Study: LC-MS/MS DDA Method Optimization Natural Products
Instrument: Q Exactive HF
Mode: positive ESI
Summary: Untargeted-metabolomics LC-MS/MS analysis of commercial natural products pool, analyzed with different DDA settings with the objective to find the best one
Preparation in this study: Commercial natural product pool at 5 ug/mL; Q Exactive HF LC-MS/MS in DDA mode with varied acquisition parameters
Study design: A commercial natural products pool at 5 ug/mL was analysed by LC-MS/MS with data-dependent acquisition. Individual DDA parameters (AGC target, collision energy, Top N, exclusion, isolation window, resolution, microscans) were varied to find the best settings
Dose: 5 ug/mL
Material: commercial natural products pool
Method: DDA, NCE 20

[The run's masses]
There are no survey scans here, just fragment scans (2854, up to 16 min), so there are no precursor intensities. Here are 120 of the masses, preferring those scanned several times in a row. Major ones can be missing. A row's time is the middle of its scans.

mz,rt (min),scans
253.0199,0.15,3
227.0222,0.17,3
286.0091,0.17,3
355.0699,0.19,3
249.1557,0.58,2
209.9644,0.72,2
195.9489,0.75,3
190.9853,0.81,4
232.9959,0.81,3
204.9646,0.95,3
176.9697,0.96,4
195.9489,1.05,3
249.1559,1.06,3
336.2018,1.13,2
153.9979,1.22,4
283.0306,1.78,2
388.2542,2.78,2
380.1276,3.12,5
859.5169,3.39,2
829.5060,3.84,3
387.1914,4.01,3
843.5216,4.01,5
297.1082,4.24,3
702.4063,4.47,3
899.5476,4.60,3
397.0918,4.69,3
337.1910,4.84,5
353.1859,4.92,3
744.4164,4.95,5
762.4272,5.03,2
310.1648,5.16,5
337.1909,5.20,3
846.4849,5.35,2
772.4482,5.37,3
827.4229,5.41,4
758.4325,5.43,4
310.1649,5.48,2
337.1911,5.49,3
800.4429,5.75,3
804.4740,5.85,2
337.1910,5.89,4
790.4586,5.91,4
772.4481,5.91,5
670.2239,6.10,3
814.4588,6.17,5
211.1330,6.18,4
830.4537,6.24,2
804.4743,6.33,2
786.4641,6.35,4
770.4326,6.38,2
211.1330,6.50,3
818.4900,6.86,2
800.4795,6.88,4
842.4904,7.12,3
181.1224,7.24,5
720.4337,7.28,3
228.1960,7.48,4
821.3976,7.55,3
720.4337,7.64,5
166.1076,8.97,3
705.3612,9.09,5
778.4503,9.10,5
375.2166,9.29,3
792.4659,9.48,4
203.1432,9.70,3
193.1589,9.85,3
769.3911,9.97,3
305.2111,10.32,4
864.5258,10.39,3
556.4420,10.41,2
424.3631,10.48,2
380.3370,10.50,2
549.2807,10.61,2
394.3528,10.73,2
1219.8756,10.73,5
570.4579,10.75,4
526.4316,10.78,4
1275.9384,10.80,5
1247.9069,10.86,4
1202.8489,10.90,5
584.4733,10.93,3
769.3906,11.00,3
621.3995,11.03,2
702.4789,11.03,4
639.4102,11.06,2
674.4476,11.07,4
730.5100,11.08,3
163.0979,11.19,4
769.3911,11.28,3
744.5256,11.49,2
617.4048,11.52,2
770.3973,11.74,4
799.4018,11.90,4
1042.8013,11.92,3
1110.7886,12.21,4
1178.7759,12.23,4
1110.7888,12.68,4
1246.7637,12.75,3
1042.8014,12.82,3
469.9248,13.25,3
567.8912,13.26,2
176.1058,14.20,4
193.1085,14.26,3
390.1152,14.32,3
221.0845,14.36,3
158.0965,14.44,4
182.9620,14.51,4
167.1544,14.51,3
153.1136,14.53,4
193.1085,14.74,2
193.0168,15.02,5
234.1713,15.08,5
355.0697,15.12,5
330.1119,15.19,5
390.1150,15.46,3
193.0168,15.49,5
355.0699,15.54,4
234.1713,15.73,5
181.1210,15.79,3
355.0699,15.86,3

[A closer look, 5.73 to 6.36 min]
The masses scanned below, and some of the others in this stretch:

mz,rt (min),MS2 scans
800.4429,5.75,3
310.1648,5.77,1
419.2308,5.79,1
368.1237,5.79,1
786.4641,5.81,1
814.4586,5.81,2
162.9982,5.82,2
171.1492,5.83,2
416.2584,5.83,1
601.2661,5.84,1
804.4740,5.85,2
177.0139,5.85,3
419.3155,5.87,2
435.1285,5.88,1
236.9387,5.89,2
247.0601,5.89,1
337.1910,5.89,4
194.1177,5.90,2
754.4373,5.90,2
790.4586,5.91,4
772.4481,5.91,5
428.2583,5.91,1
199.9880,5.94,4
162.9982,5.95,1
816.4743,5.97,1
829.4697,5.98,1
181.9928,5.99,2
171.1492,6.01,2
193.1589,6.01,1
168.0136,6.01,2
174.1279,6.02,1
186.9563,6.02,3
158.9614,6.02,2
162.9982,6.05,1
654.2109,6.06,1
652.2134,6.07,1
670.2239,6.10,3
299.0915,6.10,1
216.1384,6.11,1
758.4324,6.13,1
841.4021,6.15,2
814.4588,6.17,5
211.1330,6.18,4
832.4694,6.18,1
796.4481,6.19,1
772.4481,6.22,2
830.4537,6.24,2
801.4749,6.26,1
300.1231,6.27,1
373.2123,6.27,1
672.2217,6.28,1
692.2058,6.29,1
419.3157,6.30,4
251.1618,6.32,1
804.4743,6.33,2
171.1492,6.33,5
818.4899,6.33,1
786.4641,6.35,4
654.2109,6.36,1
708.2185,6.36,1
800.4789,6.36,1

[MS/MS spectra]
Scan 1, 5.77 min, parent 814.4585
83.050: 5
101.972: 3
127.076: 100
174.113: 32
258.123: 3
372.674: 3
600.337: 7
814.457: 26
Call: Likely midecamycin, CCC(=O)OC1CC(=O)OC(C)CC=CC=CC(O)C(C)CC(CC=O)C(OC2OC(C)C(OC3CC(C)(O)C(OC(=O)CC)C(C)O3)C(N(C)C)C2O)C1OC or a close isomer (C41H67NO15, [M+H]+). Likely class: Carboxylic acids and derivatives.
Possible structures for C41H67NO15 [M+H]+ (probability): midecamycin, CCC(=O)OC1CC(=O)OC(C)CC=CC=CC(O)C(C)CC(CC=O)C(OC2OC(C)C(OC3CC(C)(O)C(OC(=O)CC)C(C)O3)C(N(C)C)C2O)C1OC 0.17; Leucomycin V, 3-acetate 4B-butanoate, CCCC(=O)OC1C(C)OC(OC2C(C)OC(OC3C(CC=O)CC(C)C(O)C=CC=CCC(C)OC(=O)CC(OC(C)=O)C3OC)C(O)C2N(C)C)CC1(C)O 0.09; CCCC(=O)OC1(C)CC(OC2C(C)OC(OC3C(CC=O)CC(C)C(O)C=CC=CCC(C)OC(=O)CC(OC(C)=O)C3OC)C(O)C2N(C)C)OC(C)C1O 0.05; COC1C(OC(C)=O)CC(=O)OC(C)CC=CC=CC(O)C(C)CC(CC=O)C1OC1OC(C)C(OC2CC(C)(O)C(OC(=O)C(C)C)C(C)O2)C(N(C)C)C1O (in silico) 0.03; CCC(=O)OC1C=CC=CCC(C)OC(=O)CC(OC(=O)CC)C(OC)C(OC2OC(C)C(OC3CC(C)(O)C(O)C(C)O3)C(N(C)C)C2O)C(CC=O)CC1C (in silico) 0.03; none of these 0.63
Peak assignments: 814.457 = C41H68NO15+ precursor; 600.337 = C30H50NO11+; 174.113 = C8H16NO3+; 127.076 = C7H11O2+; 83.050 = C5H7O+

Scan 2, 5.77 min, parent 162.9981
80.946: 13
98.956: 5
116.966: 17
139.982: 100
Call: Reads as inorganic or metal-containing ion.

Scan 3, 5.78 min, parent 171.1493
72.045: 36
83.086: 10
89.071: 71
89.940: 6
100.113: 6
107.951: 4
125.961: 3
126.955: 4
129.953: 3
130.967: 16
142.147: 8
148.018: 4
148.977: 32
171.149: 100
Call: Tentatively 3-Cyclohexyl-1,1-dimethylurea, CN(C)C(=O)NC1CCCCC1 (C9H18N2O, [M+H]+).
Possible structures for C9H18N2O [M+H]+ (probability): 3-Cyclohexyl-1,1-dimethylurea, CN(C)C(=O)NC1CCCCC1 0.58; none of these 0.42
Peak assignments: 171.149 = C9H19N2O+ precursor; 100.113 = C6H14N+ loss of C3H5NO; 89.071 = C3H9N2O+ loss of C6H10; 83.086 = C6H11+ loss of C3H8N2O; 72.045 = C3H6NO+ loss of C6H13N

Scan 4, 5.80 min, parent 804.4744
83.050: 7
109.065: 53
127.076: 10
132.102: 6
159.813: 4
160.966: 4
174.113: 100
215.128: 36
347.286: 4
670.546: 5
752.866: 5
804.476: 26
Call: Ion C40H70NO15+, likely [M+H]+ of C40H69NO15; structure open.
Peak assignments: 804.476 = C40H70NO15+ precursor; 215.128 = C11H19O4+; 174.113 = C8H16NO3+; 132.102 = C6H14NO2+; 127.076 = C7H11O2+; 109.065 = C7H9O+; 83.050 = C5H7O+

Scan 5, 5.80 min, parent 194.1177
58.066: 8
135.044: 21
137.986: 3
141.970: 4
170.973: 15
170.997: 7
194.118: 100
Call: Composition C11H16NO2+; not identified further. This scan alone may not settle the call.

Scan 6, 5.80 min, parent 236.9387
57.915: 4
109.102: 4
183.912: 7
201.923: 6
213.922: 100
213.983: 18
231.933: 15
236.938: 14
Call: Reads as inorganic or metal-containing ion.

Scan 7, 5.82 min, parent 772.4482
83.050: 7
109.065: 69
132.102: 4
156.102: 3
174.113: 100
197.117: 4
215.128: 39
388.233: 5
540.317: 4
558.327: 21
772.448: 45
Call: Tentatively Leucomycin A5, CCCC(=O)OC1C(C)OC(OC2C(C)OC(OC3C(CC=O)CC(C)C(O)C=CC=CCC(C)OC(=O)CC(O)C3OC)C(O)C2N(C)C)CC1(C)O or a related isomer (C39H65NO14, [M+H]+). Likely class: Organooxygen compounds.
Possible structures for C39H65NO14 [M+H]+ (probability): Leucomycin A5, CCCC(=O)OC1C(C)OC(OC2C(C)OC(OC3C(CC=O)CC(C)C(O)C=CC=CCC(C)OC(=O)CC(O)C3OC)C(O)C2N(C)C)CC1(C)O 0.34; COC1C(O)CC(=O)OC(C)CC=CC=CC(O)C(C)CC(CC=O)C1OC1OC(C)C(OC2CC(C)(O)C(OC(=O)C(C)C)C(C)O2)C(N(C)C)C1O (in silico) 0.09; none of these 0.57
Peak assignments: 772.448 = C39H66NO14+ precursor; 558.327 = C28H48NO10+; 540.317 = C28H46NO9+; 388.233 = C19H34NO7+; 215.128 = C11H19O4+; 174.113 = C8H16NO3+; 109.065 = C7H9O+; 83.050 = C5H7O+

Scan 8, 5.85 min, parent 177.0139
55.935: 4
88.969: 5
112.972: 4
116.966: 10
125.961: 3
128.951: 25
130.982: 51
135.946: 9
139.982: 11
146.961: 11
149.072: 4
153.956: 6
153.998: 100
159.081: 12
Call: Reads as inorganic or metal-containing ion.

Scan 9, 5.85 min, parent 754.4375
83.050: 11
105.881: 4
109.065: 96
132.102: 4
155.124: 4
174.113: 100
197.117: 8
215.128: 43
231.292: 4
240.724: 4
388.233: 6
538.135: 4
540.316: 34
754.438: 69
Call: Elutes with scan 7, and together they fit one molecule, C39H65NO14, as [M+H]+ there and [M+H-H2O]+ here. So this ion is probably C39H64NO13+.
Possible structures (probability): Leucomycin A5, CCCC(=O)OC1C(C)OC(OC2C(C)OC(OC3C(CC=O)CC(C)C(O)C=CC=CCC(C)OC(=O)CC(O)C3OC)C(O)C2N(C)C)CC1(C)O as [M+H-H2O]+ 0.07; CCCC(=O)OC1C(C)OC(OC2C(C)OC(OC3C(CC=O)CC(C)=CC=CC=CCC(C)OC(=O)CC(O)C3OC)C(O)C2N(C)C)CC1(C)O as [M+H]+ (in silico) 0.05; none of these 0.88
Peak assignments: 754.438 = C39H64NO13+ precursor; 540.316 = C28H46NO9+; 388.233 = C19H34NO7+; 215.128 = C11H19O4+; 197.117 = C11H17O3+; 174.113 = C8H16NO3+; 132.102 = C6H14NO2+; 109.065 = C7H9O+; 83.050 = C5H7O+

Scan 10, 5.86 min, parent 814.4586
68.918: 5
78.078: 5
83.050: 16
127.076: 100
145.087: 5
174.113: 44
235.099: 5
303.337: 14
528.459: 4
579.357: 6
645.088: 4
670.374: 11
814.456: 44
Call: Likely midecamycin, CCC(=O)OC1CC(=O)OC(C)CC=CC=CC(O)C(C)CC(CC=O)C(OC2OC(C)C(OC3CC(C)(O)C(OC(=O)CC)C(C)O3)C(N(C)C)C2O)C1OC or a close isomer (C41H67NO15, [M+H]+). Likely class: Carboxylic acids and derivatives.
Possible structures for C41H67NO15 [M+H]+ (probability): midecamycin, CCC(=O)OC1CC(=O)OC(C)CC=CC=CC(O)C(C)CC(CC=O)C(OC2OC(C)C(OC3CC(C)(O)C(OC(=O)CC)C(C)O3)C(N(C)C)C2O)C1OC 0.16; Leucomycin V, 3-acetate 4B-butanoate, CCCC(=O)OC1C(C)OC(OC2C(C)OC(OC3C(CC=O)CC(C)C(O)C=CC=CCC(C)OC(=O)CC(OC(C)=O)C3OC)C(O)C2N(C)C)CC1(C)O 0.09; CCCC(=O)OC1(C)CC(OC2C(C)OC(OC3C(CC=O)CC(C)C(O)C=CC=CCC(C)OC(=O)CC(OC(C)=O)C3OC)C(O)C2N(C)C)OC(C)C1O 0.05; COC1C(OC(C)=O)CC(=O)OC(C)CC=CC=CC(O)C(C)CC(CC=O)C1OC1OC(C)C(OC2CC(C)(O)C(OC(=O)C(C)C)C(C)O2)C(N(C)C)C1O (in silico) 0.03; CCC(=O)OC1C=CC=CCC(C)OC(=O)CC(OC(=O)CC)C(OC)C(OC2OC(C)C(OC3CC(C)(O)C(O)C(C)O3)C(N(C)C)C2O)C(CC=O)CC1C (in silico) 0.03; none of these 0.64
Peak assignments: 814.456 = C41H68NO15+ precursor; 174.113 = C8H16NO3+; 145.087 = C7H13O3+; 127.076 = C7H11O2+; 83.050 = C5H7O+

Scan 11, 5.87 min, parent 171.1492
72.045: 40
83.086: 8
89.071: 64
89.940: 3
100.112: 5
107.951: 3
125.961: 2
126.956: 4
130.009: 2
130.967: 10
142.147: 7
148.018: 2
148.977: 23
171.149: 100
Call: Tentatively 3-Cyclohexyl-1,1-dimethylurea, CN(C)C(=O)NC1CCCCC1 (C9H18N2O, [M+H]+).
Possible structures for C9H18N2O [M+H]+ (probability): 3-Cyclohexyl-1,1-dimethylurea, CN(C)C(=O)NC1CCCCC1 0.58; none of these 0.42
Peak assignments: 171.149 = C9H19N2O+ precursor; 100.112 = C6H14N+ loss of C3H5NO; 89.071 = C3H9N2O+ loss of C6H10; 83.086 = C6H11+ loss of C3H8N2O; 72.045 = C3H6NO+ loss of C6H13N

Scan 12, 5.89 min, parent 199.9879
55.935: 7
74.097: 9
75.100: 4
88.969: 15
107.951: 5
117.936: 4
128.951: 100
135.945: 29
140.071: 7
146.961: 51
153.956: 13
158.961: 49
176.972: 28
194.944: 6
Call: Reads as inorganic or metal-containing ion.

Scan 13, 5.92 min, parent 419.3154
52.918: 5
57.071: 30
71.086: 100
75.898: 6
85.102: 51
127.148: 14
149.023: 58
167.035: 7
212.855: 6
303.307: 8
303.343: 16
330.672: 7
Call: Ion C26H43O4+, likely [M+H]+ of C26H42O4; structure open.
Peak assignments: 149.023 = C8H5O3+; 127.148 = C9H19+; 85.102 = C6H13+; 71.086 = C5H11+; 57.071 = C4H9+

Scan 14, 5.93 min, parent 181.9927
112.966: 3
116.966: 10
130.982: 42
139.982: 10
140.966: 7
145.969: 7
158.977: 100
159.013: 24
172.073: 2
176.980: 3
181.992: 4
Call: Reads as inorganic or metal-containing ion.

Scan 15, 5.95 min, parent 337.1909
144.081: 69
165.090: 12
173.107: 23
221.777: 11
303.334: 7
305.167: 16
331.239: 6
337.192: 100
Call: Composition C21H25N2O2+; not identified further. This scan alone may not settle the call.
Peak assignments: 337.192 = C21H25N2O2+ precursor; 173.107 = C11H13N2+; 165.090 = C10H13O2+; 144.081 = C10H10N+

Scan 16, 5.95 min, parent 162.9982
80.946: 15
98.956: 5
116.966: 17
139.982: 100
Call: Reads as inorganic or metal-containing ion.

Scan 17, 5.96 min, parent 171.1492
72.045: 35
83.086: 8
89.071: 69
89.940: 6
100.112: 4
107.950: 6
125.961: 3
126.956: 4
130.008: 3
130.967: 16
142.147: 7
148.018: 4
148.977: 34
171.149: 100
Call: Tentatively 3-Cyclohexyl-1,1-dimethylurea, CN(C)C(=O)NC1CCCCC1 (C9H18N2O, [M+H]+).
Possible structures for C9H18N2O [M+H]+ (probability): 3-Cyclohexyl-1,1-dimethylurea, CN(C)C(=O)NC1CCCCC1 0.59; none of these 0.41
Peak assignments: 171.149 = C9H19N2O+ precursor; 100.112 = C6H14N+ loss of C3H5NO; 89.071 = C3H9N2O+ loss of C6H10; 83.086 = C6H11+ loss of C3H8N2O; 72.045 = C3H6NO+ loss of C6H13N

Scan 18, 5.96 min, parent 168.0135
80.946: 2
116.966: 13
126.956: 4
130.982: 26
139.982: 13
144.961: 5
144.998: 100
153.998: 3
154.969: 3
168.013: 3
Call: Reads as inorganic or metal-containing ion.

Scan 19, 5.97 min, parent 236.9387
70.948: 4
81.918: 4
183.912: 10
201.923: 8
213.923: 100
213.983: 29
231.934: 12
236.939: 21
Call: Reads as inorganic or metal-containing ion.

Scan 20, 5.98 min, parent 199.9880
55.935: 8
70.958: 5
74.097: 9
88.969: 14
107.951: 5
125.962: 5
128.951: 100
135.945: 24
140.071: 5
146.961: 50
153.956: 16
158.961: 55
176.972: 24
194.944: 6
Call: Reads as inorganic or metal-containing ion.

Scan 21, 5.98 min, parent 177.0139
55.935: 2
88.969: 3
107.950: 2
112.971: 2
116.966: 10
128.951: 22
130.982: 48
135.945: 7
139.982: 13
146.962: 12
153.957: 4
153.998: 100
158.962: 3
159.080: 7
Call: Reads as inorganic or metal-containing ion.

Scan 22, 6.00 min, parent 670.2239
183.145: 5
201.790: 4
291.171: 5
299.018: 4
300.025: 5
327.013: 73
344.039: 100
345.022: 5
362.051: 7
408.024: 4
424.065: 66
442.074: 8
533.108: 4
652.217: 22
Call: Ion C32H41BrN5O6+, likely [M+H]+ of C32H40BrN5O6; structure open. Likely class: Ergoline and derivatives.
Possible structures for C32H40BrN5O6 [M+H]+ (probability): CC(C)CC1C(=O)N2CCCC2C2(O)OC(NC(=O)C3(O)C=C4c5cccc6[nH]c(Br)c(c56)CC4N(C)C3)(C(C)C)C(=O)N12 0.17; CC(C)CC1C(=O)N2CCCC2C2(O)OC(NC(=O)C3C=C4c5cccc6[nH]c(Br)c(c56)CC4[N+](C)([O-])C3)(C(C)C)C(=O)N12 0.05; CCC(C)C1C(=O)N2CCCC2C2(O)OC(NC(=O)C3(O)C=C4c5cccc6[nH]c(Br)c(c56)CC4N(C)C3)(C(C)C)C(=O)N12 (in silico) 0.04; none of these 0.74
Peak assignments: 424.065 = C21H19BrN3O2+; 408.024 = C21H15BrNO3+; 362.051 = C16H17BrN3O2+; 344.039 = C16H15BrN3O+; 327.013 = C16H12BrN2O+; 299.018 = C15H12BrN2+; 291.171 = C16H23N2O3+

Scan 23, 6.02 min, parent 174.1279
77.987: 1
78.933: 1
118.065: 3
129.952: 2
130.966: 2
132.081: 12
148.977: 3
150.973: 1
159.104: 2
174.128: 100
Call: [M+H]+ of C12H15N, probably 2,2,4-Trimethyl-1,2-dihydroquinoline, CC1=CC(C)(C)Nc2ccccc21. This scan alone may not settle the call.
Possible structures for C12H15N [M+H]+ (probability): 2,2,4-Trimethyl-1,2-dihydroquinoline, CC1=CC(C)(C)Nc2ccccc21 0.72; none of these 0.28
Peak assignments: 174.128 = C12H16N+ precursor; 159.104 = C11H13N+•; 132.081 = C9H10N+ loss of C3H6; 118.065 = C8H8N+ loss of C4H8

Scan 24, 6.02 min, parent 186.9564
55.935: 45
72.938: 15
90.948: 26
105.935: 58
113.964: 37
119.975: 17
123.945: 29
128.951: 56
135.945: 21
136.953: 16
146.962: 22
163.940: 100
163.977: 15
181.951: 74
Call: Reads as inorganic or metal-containing ion.

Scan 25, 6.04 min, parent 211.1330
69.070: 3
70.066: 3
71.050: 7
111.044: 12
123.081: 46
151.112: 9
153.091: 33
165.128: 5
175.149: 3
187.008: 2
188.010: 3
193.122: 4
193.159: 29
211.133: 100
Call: Ion C12H19O3+, likely [M+H]+ of C12H18O3; structure open.
Peak assignments: 211.133 = C12H19O3+ precursor; 193.122 = C12H17O2+ loss of H2O; 165.128 = C11H17O+ loss of CH2O2; 153.091 = C9H13O2+ loss of C3H6O; 151.112 = C10H15O+ loss of C2H4O2; 123.081 = C8H11O+ loss of C4H8O2; 111.044 = C6H7O2+; 71.050 = C4H7O+; 69.070 = C5H9+

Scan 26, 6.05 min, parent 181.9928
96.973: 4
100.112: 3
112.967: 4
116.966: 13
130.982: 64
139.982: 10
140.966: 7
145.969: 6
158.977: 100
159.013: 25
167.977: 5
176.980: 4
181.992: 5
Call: Reads as inorganic or metal-containing ion.

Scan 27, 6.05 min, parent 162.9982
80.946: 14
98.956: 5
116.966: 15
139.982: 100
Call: Reads as inorganic or metal-containing ion.

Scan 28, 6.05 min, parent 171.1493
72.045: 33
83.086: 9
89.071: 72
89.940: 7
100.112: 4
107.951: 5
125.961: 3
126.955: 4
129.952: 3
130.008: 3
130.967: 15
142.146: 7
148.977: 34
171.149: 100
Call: Tentatively 3-Cyclohexyl-1,1-dimethylurea, CN(C)C(=O)NC1CCCCC1 (C9H18N2O, [M+H]+).
Possible structures for C9H18N2O [M+H]+ (probability): 3-Cyclohexyl-1,1-dimethylurea, CN(C)C(=O)NC1CCCCC1 0.59; none of these 0.41
Peak assignments: 171.149 = C9H19N2O+ precursor; 100.112 = C6H14N+ loss of C3H5NO; 89.071 = C3H9N2O+ loss of C6H10; 83.086 = C6H11+ loss of C3H8N2O; 72.045 = C3H6NO+ loss of C6H13N

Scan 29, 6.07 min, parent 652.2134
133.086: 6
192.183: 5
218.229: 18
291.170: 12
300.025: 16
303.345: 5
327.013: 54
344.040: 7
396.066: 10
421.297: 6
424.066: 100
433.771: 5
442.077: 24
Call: Elutes with scan 22, and the two masses fit one molecule, C32H40BrN5O6, as [M+H]+ there and [M+H-H2O]+ here. The ion is then C32H39BrN5O5+.
Peak assignments: 442.077 = C21H21BrN3O3+; 424.066 = C21H19BrN3O2+; 421.297 = C26H37N4O+; 396.066 = C15H19BrN5O3+; 344.040 = C16H15BrN3O+; 327.013 = C16H12BrN2O+; 300.025 = C15H13BrN2+•; 291.170 = C16H23N2O3+

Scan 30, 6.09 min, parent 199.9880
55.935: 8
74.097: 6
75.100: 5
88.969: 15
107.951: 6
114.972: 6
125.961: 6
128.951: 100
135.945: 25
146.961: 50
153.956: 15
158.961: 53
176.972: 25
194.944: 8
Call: Reads as inorganic or metal-containing ion.

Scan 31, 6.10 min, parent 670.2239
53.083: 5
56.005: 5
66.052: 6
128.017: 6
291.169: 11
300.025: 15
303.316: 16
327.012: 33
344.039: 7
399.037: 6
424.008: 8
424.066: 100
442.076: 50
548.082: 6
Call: Ion C32H41BrN5O6+, likely [M+H]+ of C32H40BrN5O6; structure open. Likely class: Ergoline and derivatives.
Possible structures for C32H40BrN5O6 [M+H]+ (probability): CC(C)CC1C(=O)N2CCCC2C2(O)OC(NC(=O)C3(O)C=C4c5cccc6[nH]c(Br)c(c56)CC4N(C)C3)(C(C)C)C(=O)N12 0.17; CC(C)CC1C(=O)N2CCCC2C2(O)OC(NC(=O)C3C=C4c5cccc6[nH]c(Br)c(c56)CC4[N+](C)([O-])C3)(C(C)C)C(=O)N12 0.05; CCC(C)C1C(=O)N2CCCC2C2(O)OC(NC(=O)C3(O)C=C4c5cccc6[nH]c(Br)c(c56)CC4N(C)C3)(C(C)C)C(=O)N12 (in silico) 0.04; none of these 0.74
Peak assignments: 442.076 = C21H21BrN3O3+; 424.066 = C21H19BrN3O2+; 344.039 = C16H15BrN3O+; 327.012 = C14H10BrN5+•; 291.169 = C14H21N5O2+•

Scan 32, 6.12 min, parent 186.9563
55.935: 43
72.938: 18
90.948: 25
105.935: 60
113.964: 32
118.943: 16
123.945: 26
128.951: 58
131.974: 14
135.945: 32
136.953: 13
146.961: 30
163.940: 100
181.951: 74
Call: Reads as inorganic or metal-containing ion.

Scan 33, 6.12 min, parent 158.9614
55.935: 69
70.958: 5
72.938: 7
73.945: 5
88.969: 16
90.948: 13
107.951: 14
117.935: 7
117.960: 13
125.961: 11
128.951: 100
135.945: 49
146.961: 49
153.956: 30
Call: Reads as salt cluster ion.

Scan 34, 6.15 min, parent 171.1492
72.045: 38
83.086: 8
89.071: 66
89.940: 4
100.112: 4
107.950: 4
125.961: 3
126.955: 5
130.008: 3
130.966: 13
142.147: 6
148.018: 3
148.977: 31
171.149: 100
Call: Tentatively 3-Cyclohexyl-1,1-dimethylurea, CN(C)C(=O)NC1CCCCC1 (C9H18N2O, [M+H]+).
Possible structures for C9H18N2O [M+H]+ (probability): 3-Cyclohexyl-1,1-dimethylurea, CN(C)C(=O)NC1CCCCC1 0.58; none of these 0.42
Peak assignments: 171.149 = C9H19N2O+ precursor; 100.112 = C6H14N+ loss of C3H5NO; 89.071 = C3H9N2O+ loss of C6H10; 83.086 = C6H11+ loss of C3H8N2O; 72.045 = C3H6NO+ loss of C6H13N

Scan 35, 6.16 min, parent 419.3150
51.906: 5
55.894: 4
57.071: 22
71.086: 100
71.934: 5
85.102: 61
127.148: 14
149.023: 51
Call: Ion C26H43O4+, likely [M+H]+ of C26H42O4; structure open.
Peak assignments: 149.023 = C8H5O3+; 127.148 = C9H19+; 85.102 = C6H13+; 71.086 = C5H11+; 57.071 = C4H9+

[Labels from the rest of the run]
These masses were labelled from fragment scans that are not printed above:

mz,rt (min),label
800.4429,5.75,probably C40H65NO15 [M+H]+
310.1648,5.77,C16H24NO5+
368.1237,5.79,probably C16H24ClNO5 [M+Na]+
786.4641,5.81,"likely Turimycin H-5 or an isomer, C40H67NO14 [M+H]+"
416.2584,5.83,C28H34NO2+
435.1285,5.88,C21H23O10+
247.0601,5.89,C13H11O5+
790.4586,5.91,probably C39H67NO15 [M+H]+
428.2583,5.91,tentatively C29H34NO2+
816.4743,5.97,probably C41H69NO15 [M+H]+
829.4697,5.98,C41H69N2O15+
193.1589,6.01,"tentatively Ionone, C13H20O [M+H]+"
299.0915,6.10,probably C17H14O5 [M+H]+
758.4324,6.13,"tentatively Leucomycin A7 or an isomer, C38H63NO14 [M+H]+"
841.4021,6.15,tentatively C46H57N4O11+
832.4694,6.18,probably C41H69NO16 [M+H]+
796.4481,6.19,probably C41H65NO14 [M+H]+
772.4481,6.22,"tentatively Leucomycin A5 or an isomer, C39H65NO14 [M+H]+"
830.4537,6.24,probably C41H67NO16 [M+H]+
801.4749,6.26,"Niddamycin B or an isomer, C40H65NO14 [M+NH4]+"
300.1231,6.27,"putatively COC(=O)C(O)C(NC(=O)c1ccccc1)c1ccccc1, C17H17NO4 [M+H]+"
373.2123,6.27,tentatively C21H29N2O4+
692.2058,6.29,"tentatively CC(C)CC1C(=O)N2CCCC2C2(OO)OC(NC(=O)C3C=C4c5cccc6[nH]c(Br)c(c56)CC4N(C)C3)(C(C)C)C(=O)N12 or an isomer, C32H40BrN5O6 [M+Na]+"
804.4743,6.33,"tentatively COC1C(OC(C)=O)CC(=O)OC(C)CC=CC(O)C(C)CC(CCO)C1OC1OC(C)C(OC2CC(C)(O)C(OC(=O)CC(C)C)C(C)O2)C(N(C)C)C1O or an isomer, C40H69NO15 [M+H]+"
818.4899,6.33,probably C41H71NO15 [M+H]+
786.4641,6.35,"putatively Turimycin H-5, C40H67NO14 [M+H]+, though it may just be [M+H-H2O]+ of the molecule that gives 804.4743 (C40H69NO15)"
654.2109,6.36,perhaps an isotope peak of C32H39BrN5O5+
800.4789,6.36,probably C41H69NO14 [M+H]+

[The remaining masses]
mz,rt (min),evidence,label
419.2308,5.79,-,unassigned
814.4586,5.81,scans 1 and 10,"likely midecamycin or an isomer, C41H67NO15 [M+H]+"
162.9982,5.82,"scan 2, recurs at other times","probably an inorganic or metal-containing ion (perhaps background, or a peak's tail)"
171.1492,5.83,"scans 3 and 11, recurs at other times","tentatively 3-Cyclohexyl-1,1-dimethylurea, C9H18N2O [M+H]+ (perhaps background, or a peak's tail)"
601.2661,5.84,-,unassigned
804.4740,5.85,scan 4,probably C40H69NO15 [M+H]+
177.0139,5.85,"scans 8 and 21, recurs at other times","probably an inorganic or metal-containing ion (perhaps background, or a peak's tail)"
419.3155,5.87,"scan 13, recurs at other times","probably C26H42O4 [M+H]+ (perhaps background, or a peak's tail)"
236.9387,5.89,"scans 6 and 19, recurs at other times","probably an inorganic or metal-containing ion (perhaps background, or a peak's tail)"
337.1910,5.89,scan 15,probably C21H25N2O2+
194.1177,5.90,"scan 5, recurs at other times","probably C11H16NO2+ (perhaps background, or a peak's tail)"
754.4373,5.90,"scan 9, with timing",probably [M+H-H2O]+ of the molecule that gives 772.4481 (tentatively Leucomycin A5 or an isomer)
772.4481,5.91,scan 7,"tentatively Leucomycin A5 or an isomer, C39H65NO14 [M+H]+"
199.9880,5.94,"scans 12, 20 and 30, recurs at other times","probably an inorganic or metal-containing ion (perhaps background, or a peak's tail)"
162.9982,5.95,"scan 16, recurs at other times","probably an inorganic or metal-containing ion (perhaps background, or a peak's tail)"
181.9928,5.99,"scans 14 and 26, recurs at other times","probably an inorganic or metal-containing ion (perhaps background, or a peak's tail)"
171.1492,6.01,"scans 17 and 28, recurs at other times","tentatively 3-Cyclohexyl-1,1-dimethylurea, C9H18N2O [M+H]+ (perhaps background, or a peak's tail)"
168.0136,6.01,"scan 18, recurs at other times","probably an inorganic or metal-containing ion (perhaps background, or a peak's tail)"
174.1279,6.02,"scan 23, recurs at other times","likely 2,2,4-Trimethyl-1,2-dihydroquinoline, C12H15N [M+H]+, usually a lab contaminant (perhaps background, or a peak's tail)"
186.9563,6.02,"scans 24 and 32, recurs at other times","probably an inorganic or metal-containing ion (perhaps background, or a peak's tail)"
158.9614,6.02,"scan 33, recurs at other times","probably a salt cluster ion (perhaps background, or a peak's tail)"
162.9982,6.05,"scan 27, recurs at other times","probably an inorganic or metal-containing ion (perhaps background, or a peak's tail)"
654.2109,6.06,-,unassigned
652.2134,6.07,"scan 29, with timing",probably [M+H-H2O]+ of the molecule that gives 670.2239 (C32H40BrN5O6)
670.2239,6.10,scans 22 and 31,probably C32H40BrN5O6 [M+H]+
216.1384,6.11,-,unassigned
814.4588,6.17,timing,probably [M+H-H2O]+ of the molecule that gives 832.4694 (C41H69NO16)
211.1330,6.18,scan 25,probably C12H18O3 [M+H]+
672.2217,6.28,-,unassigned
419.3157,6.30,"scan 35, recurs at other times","probably C26H42O4 [M+H]+ (perhaps background, or a peak's tail)"
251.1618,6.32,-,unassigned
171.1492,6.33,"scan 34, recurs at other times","tentatively 3-Cyclohexyl-1,1-dimethylurea, C9H18N2O [M+H]+ (perhaps background, or a peak's tail)"
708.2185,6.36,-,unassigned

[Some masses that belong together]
- At 5.91 min, 2 masses probably come from one molecule, tentatively Leucomycin A5 or an isomer (C39H65NO14): 772.4481 [M+H]+ and 754.4373 [M+H-H2O]+.
- At 6.10 min, 2 masses probably come from one molecule, C32H40BrN5O6: 670.2239 [M+H]+ and 652.2134 [M+H-H2O]+.
- At 6.18 min, 2 masses probably come from one molecule, C41H69NO16: 832.4694 [M+H]+ and 814.4588 [M+H-H2O]+.